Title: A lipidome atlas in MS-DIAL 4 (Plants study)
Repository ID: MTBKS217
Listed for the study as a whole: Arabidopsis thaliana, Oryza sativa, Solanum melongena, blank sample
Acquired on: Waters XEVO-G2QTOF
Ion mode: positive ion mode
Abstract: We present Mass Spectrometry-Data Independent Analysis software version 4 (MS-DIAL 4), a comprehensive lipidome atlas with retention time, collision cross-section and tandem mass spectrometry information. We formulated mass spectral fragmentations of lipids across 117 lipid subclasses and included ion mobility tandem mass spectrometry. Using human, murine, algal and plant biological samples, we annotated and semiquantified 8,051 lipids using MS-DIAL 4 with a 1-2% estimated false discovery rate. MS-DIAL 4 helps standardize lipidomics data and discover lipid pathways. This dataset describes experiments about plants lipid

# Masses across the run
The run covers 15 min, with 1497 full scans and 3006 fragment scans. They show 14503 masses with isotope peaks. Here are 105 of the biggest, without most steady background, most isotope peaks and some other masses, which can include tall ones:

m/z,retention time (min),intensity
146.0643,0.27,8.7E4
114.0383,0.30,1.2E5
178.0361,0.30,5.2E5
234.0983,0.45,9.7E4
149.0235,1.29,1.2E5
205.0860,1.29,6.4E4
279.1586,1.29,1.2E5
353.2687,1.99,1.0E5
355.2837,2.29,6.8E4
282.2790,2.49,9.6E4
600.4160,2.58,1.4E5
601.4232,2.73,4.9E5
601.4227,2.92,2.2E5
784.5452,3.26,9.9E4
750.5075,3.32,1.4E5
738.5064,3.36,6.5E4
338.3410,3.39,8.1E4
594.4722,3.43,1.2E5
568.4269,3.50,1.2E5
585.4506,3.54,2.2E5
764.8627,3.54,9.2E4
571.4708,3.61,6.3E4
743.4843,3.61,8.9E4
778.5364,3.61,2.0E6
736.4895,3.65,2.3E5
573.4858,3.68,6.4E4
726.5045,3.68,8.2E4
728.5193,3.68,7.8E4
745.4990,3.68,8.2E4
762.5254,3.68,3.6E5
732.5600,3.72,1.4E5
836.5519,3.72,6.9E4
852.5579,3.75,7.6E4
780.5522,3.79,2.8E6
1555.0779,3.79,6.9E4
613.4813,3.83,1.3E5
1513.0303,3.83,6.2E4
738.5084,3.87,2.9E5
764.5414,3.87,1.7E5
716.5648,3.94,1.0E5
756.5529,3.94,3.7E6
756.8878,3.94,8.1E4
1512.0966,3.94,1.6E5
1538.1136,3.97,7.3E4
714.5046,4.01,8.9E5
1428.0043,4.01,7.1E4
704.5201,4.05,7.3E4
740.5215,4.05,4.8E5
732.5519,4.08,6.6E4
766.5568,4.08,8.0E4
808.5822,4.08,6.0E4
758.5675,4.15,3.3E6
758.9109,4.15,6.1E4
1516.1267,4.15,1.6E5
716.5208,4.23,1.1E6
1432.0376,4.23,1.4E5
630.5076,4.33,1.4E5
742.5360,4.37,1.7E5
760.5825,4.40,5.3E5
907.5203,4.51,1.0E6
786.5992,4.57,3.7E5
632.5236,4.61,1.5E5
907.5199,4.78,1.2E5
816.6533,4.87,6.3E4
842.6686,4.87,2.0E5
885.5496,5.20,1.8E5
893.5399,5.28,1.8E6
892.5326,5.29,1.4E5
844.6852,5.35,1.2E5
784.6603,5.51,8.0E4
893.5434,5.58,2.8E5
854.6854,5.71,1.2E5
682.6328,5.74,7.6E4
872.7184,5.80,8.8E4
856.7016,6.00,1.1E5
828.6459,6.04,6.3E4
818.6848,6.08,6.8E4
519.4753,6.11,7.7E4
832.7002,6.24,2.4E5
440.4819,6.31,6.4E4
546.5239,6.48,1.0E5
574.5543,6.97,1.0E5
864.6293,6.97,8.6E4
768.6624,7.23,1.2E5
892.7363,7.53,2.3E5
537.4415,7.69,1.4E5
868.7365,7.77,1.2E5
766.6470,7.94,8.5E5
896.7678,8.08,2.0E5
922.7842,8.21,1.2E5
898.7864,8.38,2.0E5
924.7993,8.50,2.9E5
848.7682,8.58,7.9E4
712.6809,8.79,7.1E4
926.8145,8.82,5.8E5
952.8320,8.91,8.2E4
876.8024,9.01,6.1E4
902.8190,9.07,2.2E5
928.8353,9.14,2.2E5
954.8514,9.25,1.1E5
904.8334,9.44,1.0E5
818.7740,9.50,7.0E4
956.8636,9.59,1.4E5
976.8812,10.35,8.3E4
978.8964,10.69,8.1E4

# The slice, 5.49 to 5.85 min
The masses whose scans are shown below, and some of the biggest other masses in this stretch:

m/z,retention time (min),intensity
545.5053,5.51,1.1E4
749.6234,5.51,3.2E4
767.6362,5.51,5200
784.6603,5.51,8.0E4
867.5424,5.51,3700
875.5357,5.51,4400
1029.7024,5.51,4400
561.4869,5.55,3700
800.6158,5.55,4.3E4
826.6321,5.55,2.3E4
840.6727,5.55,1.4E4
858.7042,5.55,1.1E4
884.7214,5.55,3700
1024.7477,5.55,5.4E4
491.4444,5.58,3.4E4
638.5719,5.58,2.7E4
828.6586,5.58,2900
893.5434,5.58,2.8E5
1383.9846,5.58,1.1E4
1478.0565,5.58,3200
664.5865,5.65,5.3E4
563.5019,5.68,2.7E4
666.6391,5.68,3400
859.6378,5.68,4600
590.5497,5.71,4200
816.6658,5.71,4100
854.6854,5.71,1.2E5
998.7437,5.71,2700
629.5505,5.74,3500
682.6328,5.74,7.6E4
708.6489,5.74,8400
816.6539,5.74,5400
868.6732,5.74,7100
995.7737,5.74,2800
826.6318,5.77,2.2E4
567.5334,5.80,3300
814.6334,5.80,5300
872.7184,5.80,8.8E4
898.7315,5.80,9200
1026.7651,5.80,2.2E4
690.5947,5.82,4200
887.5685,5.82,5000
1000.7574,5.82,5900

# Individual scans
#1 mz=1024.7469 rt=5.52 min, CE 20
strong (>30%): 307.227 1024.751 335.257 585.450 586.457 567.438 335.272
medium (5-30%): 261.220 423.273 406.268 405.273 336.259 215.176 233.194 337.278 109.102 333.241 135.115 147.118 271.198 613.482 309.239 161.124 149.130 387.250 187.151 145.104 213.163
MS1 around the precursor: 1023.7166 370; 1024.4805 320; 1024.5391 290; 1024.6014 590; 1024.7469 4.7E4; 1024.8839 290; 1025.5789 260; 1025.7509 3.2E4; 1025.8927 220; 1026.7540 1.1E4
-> No confident formula. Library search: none.

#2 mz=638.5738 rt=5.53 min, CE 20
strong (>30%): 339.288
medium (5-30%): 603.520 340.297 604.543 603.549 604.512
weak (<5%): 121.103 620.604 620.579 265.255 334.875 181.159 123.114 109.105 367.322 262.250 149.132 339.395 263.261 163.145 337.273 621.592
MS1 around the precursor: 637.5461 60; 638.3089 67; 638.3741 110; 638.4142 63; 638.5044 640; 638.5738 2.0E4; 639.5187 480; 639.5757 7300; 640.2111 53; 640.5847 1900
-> Ion formula probably C39H76NO5+. Estimated probability 0.82. Class: Glycerolipids.
Annotated peaks:
- 339.288 C21H39O3+

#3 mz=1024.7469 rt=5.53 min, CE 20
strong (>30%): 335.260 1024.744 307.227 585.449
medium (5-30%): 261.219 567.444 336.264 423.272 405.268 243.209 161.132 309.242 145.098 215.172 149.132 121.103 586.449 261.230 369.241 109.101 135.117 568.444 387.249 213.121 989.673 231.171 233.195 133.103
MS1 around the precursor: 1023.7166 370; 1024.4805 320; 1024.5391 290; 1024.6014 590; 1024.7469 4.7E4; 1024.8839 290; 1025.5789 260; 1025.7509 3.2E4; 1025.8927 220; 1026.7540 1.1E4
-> Small ions: 161.132 C12H17+, 109.101 C8H13+. No confident formula. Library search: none.

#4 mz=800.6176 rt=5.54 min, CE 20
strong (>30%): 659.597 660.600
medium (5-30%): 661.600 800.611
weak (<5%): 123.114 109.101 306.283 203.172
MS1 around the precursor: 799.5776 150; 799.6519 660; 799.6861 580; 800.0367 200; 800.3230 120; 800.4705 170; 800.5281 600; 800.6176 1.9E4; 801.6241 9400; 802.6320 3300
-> Lipid: PE 40:2 (C45H86NO8P, [M+H]+).
Annotated peaks:
- 109.101 C8H13+
- 659.597 C43H79O4+ loss of C2H8NO4P
- 660.600 C39H83NO4P+ loss of C6H4O4
- 800.611 C45H87NO8P+ (precursor)

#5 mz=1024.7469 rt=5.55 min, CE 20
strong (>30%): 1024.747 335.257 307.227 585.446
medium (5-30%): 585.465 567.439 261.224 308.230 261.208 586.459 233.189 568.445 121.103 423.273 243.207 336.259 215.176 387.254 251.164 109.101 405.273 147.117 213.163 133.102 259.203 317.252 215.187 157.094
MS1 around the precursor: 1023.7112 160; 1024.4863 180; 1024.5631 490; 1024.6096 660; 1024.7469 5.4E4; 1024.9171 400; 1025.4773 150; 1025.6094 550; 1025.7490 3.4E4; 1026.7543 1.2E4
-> Small ions: 147.117 C11H15+, 133.102 C10H13+, 109.101 C8H13+. No confident formula. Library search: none.

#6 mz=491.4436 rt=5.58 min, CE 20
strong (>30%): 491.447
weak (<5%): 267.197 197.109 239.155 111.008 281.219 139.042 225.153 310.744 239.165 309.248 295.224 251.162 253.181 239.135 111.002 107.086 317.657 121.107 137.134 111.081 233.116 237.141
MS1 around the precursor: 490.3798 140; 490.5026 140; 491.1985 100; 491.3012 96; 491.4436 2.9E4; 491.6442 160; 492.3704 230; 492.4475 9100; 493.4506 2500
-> Small ions: 111.008 C5H3O3+, 107.086 C8H11+. No confident formula. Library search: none.

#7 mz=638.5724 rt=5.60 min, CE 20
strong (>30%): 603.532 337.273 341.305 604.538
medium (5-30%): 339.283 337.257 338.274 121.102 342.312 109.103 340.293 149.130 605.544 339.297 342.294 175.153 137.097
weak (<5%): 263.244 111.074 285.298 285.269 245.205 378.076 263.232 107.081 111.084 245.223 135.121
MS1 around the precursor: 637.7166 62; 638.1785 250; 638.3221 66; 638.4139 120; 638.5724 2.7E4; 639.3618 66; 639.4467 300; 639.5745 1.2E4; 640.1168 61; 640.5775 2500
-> [M+NH4]+ of DG 18:0_18:2, C39H72O5 (rule-based lipid annotation).
Annotated peaks:
- 137.097 C9H13O+
- 337.273 C21H37O3+
- 341.305 C21H41O3+
- 603.532 C39H71O4+ loss of H2O + NH3

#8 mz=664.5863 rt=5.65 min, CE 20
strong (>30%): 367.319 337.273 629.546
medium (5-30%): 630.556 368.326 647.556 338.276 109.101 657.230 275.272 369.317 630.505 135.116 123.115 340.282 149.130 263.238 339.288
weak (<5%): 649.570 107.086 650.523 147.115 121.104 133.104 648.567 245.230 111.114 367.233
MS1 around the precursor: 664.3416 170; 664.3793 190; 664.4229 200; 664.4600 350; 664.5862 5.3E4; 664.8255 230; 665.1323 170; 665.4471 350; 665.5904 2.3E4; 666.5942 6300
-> Fragments are those of a diacylglycerol. Mass fits DG 18:2_20:1, C41H74O5, as [M+NH4]+.
Annotated peaks:
- 107.086 C8H11+
- 109.101 C8H13+
- 263.238 C18H31O+
- 275.272 C20H35+
- 337.273 C21H37O3+
- 339.288 C21H39O3+
- 340.282 C20H38NO3+
- 367.319 C23H43O3+
- 629.546 C41H73O4+ loss of H2O + NH3
- 647.556 C41H75O5+ loss of NH3

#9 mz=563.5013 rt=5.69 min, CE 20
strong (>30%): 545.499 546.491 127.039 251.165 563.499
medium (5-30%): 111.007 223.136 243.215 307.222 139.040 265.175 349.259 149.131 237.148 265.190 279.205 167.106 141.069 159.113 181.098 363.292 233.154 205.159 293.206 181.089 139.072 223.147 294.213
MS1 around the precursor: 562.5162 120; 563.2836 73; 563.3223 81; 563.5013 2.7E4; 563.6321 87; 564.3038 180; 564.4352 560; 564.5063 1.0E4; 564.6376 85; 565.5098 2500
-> Ion formula probably C36H67O4+. This scan alone may not settle the call.

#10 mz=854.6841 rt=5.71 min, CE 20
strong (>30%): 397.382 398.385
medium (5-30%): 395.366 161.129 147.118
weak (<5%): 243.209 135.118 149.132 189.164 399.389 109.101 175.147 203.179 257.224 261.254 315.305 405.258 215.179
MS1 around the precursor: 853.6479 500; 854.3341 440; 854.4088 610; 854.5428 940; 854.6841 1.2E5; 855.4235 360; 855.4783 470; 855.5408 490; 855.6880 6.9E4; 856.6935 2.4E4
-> Ion C53H92NO7+, likely [M+NH4]+ of C53H88O7; structure open. Estimated probability 0.94. Class: Steroids and steroid derivatives.
Chance of each structure for C53H88O7 [M+NH4]+:
- CCCCCC=CCC=CCC=CCCCCC(=O)OCC1OC(OC2CCC3(C)C(=CCC4C3CCC3(C)C(C(C)CCC(CC)C(C)C)CCC43)C2)C(O)C(O)C1O (in silico) (0.15)
- other (0.85)
Annotated peaks:
- 147.118 C11H15+
- 243.209 C18H27+
- 395.366 C29H47+
- 397.382 C29H49+

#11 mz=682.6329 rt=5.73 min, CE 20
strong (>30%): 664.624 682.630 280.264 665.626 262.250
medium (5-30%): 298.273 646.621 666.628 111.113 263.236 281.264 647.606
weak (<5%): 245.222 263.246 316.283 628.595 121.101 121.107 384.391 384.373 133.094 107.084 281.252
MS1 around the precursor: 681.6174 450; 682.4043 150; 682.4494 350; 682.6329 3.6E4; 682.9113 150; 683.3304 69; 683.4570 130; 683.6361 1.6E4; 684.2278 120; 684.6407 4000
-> Ion C42H84NO5+, likely [M+H]+ of C42H83NO5; structure open. Estimated probability 0.98. Class: Sphingolipids.
Annotated peaks:
- 263.236 C18H31O+
- 280.264 C18H34NO+
- 298.273 C18H36NO2+
- 664.624 C42H82NO4+ loss of H2O
- 682.630 C42H84NO5+ (precursor)

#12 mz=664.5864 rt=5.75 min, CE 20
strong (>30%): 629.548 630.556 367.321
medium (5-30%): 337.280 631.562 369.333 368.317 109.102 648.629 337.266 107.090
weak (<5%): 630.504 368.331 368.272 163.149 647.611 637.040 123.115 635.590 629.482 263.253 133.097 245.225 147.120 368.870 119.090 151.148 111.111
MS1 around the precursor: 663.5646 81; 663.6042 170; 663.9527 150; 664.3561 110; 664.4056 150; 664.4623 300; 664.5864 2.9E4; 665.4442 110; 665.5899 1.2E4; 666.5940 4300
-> Ion C41H78NO5+, likely [M+NH4]+ of C41H74O5; structure open. Estimated probability 0.94. Class: Glycerolipids.
Annotated peaks:
- 109.102 C8H13+
- 163.149 C12H19+
- 367.321 C23H43O3+
- 368.317 C22H42NO3+
- 629.548 C41H73O4+ loss of H2O + NH3

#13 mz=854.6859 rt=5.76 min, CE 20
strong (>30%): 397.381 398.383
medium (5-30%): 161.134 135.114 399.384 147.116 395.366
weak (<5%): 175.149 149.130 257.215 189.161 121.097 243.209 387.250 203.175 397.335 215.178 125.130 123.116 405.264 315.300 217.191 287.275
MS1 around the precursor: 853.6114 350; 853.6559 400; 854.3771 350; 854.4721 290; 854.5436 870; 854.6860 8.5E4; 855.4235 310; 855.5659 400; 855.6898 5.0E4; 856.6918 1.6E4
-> Ion C53H92NO7+, likely [M+NH4]+ of C53H88O7; structure open. Estimated probability 0.93. Class: Steroids and steroid derivatives.
Chance of each structure for C53H88O7 [M+NH4]+:
- CCCCCC=CCC=CCC=CCCCCC(=O)OCC1OC(OC2CCC3(C)C(=CCC4C3CCC3(C)C(C(C)CCC(CC)C(C)C)CCC43)C2)C(O)C(O)C1O (in silico) (0.15)
- other (0.85)
Annotated peaks:
- 147.116 C11H15+
- 395.366 C29H47+
- 397.381 C29H49+

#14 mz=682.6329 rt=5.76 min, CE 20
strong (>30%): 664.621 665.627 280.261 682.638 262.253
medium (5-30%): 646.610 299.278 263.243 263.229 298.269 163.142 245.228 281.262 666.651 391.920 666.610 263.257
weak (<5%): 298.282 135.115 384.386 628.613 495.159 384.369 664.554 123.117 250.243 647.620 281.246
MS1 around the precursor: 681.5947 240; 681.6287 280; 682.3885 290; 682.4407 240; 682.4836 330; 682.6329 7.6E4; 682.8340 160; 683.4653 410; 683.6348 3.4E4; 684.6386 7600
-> Ion C42H84NO5+, likely [M+H]+ of C42H83NO5; structure open. Estimated probability 0.96. Class: Sphingolipids.
Annotated peaks:
- 262.253 C18H32N+
- 280.261 C18H34NO+
- 384.386 C24H50NO2+
- 646.610 C42H80NO3+ loss of 2 H2O
- 664.621 C42H82NO4+ loss of H2O
- 682.638 C42H84NO5+ (precursor)

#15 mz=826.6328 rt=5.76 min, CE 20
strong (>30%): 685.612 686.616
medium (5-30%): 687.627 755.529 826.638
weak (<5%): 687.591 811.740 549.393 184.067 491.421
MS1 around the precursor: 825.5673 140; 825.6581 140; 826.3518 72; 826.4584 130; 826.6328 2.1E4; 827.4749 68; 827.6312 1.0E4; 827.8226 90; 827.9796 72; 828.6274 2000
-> PE 42:3, C47H88NO8P, [M+H]+; phosphatidylethanolamine by its class-specific fragments.
Annotated peaks:
- 685.612 C45H81O4+ loss of C2H8NO4P
- 686.616 C41H85NO4P+ loss of C6H4O4
- 687.591 C44H79O5+ loss of C3H10NO3P
- 687.627 C45H83O4+ loss of C2H6NO4P
- 826.638 C47H89NO8P+ (precursor)

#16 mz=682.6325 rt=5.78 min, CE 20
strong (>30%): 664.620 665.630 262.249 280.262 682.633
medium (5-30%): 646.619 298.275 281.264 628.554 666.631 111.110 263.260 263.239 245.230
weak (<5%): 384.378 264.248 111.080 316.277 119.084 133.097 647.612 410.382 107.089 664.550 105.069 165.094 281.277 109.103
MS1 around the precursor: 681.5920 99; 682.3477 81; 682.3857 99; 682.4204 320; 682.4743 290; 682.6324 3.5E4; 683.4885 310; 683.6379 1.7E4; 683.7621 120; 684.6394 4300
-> Ion C42H84NO5+, likely [M+H]+ of C42H83NO5; structure open. Estimated probability 0.97. Class: Sphingolipids.
Annotated peaks:
- 263.239 C18H31O+
- 280.262 C18H34NO+
- 298.275 C18H36NO2+
- 664.620 C42H82NO4+ loss of H2O
- 682.633 C42H84NO5+ (precursor)

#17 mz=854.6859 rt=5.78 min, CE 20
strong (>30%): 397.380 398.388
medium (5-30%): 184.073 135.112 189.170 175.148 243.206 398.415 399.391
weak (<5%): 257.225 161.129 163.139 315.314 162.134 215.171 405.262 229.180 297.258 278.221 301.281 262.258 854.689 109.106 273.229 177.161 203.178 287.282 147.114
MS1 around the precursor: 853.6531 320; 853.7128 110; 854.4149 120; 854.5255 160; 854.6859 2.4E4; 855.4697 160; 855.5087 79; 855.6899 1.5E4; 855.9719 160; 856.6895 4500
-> Ion C53H92NO7+, likely [M+NH4]+ of C53H88O7; structure open. Estimated probability 0.98. Class: Steroids and steroid derivatives.
Chance of each structure for C53H88O7 [M+NH4]+:
- CCCCCC=CCC=CCC=CCCCCC(=O)OCC1OC(OC2CCC3(C)C(=CCC4C3CCC3(C)C(C(C)CCC(CC)C(C)C)CCC43)C2)C(O)C(O)C1O (in silico) (0.20)
- CCCCCCC=CCC=CCCCCCCCC(=O)OCC1OC(OC2CCC3(C)C(=CCC4C3CCC3(C)C(C(C)C=CC(C)C(C)C)CCC43)C2)C(O)C(O)C1O (0.06)
- other (0.74)
Annotated peaks:
- 175.148 C13H19+
- 257.225 C19H29+
- 397.380 C29H49+
- 854.689 C53H92NO7+ (precursor)

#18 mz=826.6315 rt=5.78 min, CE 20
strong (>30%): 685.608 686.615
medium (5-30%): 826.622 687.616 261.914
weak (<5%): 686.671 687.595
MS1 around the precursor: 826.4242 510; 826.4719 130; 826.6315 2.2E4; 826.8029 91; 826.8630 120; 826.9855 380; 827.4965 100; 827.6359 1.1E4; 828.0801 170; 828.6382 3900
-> Fragments are those of a phosphatidylethanolamine. Mass fits PE 42:3, C47H88NO8P, as [M+H]+. Only the total of carbons and double bonds is known.

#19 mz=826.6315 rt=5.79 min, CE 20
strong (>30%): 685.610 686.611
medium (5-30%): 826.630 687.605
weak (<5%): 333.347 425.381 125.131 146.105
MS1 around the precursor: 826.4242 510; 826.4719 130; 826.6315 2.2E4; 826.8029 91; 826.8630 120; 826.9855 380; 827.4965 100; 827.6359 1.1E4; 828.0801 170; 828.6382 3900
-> Fragments are those of a phosphatidylethanolamine. Mass fits PE 42:3, C47H88NO8P, as [M+H]+.
Annotated peaks:
- 685.610 C45H81O4+ loss of C2H8NO4P
- 687.605 C41H84O5P+ loss of C6H5NO3
- 826.630 C47H89NO8P+ (precursor)

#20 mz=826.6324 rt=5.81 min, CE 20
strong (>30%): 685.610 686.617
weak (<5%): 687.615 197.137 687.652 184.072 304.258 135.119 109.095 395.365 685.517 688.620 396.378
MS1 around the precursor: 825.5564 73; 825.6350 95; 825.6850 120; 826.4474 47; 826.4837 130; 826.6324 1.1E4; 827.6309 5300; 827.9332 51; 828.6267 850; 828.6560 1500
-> Level 3: PE 42:3 | C47H88NO8P | [M+H]+.
Annotated peaks:
- 685.610 C45H81O4+ loss of C2H8NO4P
- 686.617 C41H85NO4P+ loss of C6H4O4

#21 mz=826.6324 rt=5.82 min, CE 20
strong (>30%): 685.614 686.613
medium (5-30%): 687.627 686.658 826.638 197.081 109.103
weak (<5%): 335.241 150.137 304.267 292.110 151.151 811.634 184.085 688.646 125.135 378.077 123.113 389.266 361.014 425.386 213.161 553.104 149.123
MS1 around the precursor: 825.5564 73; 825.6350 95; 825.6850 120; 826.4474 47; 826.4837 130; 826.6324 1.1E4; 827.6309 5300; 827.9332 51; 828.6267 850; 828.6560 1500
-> phosphatidylethanolamine; PE 42:3; C47H88NO8P; [M+H]+.
Annotated peaks:
- 197.081 C10H13O4+
- 685.614 C45H81O4+ loss of C2H8NO4P
- 687.627 C45H83O4+ loss of C2H6NO4P
- 826.638 C47H89NO8P+ (precursor)

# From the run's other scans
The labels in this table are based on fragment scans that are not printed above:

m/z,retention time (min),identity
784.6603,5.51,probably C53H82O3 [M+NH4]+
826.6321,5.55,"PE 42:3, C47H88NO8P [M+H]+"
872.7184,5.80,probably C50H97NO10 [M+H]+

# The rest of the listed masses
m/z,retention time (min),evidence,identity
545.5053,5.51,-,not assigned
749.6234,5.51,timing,probably [M+H-H2O]+ of the molecule that gives 784.6603 (C53H82O3)
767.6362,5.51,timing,probably [M+H]+ of the molecule that gives 784.6603 (C53H82O3)
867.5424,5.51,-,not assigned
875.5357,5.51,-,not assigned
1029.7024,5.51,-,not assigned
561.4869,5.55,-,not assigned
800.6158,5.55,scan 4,"PE 40:2, C45H86NO8P [M+H]+"
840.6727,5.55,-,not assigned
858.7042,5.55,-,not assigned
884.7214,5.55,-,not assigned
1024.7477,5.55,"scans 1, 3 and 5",not assigned
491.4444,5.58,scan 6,not assigned
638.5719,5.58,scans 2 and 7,"DG 18:0_18:2, C39H72O5 [M+NH4]+"
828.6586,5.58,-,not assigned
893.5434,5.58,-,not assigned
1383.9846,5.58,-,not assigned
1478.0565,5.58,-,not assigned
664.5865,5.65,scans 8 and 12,"DG 18:2_20:1, C41H74O5 [M+NH4]+"
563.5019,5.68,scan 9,tentatively C36H67O4+
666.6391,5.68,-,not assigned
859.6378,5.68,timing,probably [M+Na]+ of the molecule that gives 854.6854 (C53H88O7)
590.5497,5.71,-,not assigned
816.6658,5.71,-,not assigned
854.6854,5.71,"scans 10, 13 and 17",probably C53H88O7 [M+NH4]+
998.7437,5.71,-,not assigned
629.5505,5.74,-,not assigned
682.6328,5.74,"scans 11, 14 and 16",probably C42H83NO5 [M+H]+
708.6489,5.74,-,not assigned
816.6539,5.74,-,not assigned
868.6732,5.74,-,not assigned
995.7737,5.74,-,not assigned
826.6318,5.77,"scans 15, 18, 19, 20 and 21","PE 42:3, C47H88NO8P [M+H]+"
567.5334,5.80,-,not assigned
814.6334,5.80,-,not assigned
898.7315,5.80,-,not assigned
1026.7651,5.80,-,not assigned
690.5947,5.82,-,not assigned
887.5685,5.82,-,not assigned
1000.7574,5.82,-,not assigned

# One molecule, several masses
- At 5.51 min, 3 masses probably come from one molecule, C53H82O3: 784.6603 [M+NH4]+, 767.6362 [M+H]+ and 749.6234 [M+H-H2O]+.
- At 5.71 min, 2 masses probably come from one molecule, C53H88O7: 854.6854 [M+NH4]+ and 859.6378 [M+Na]+.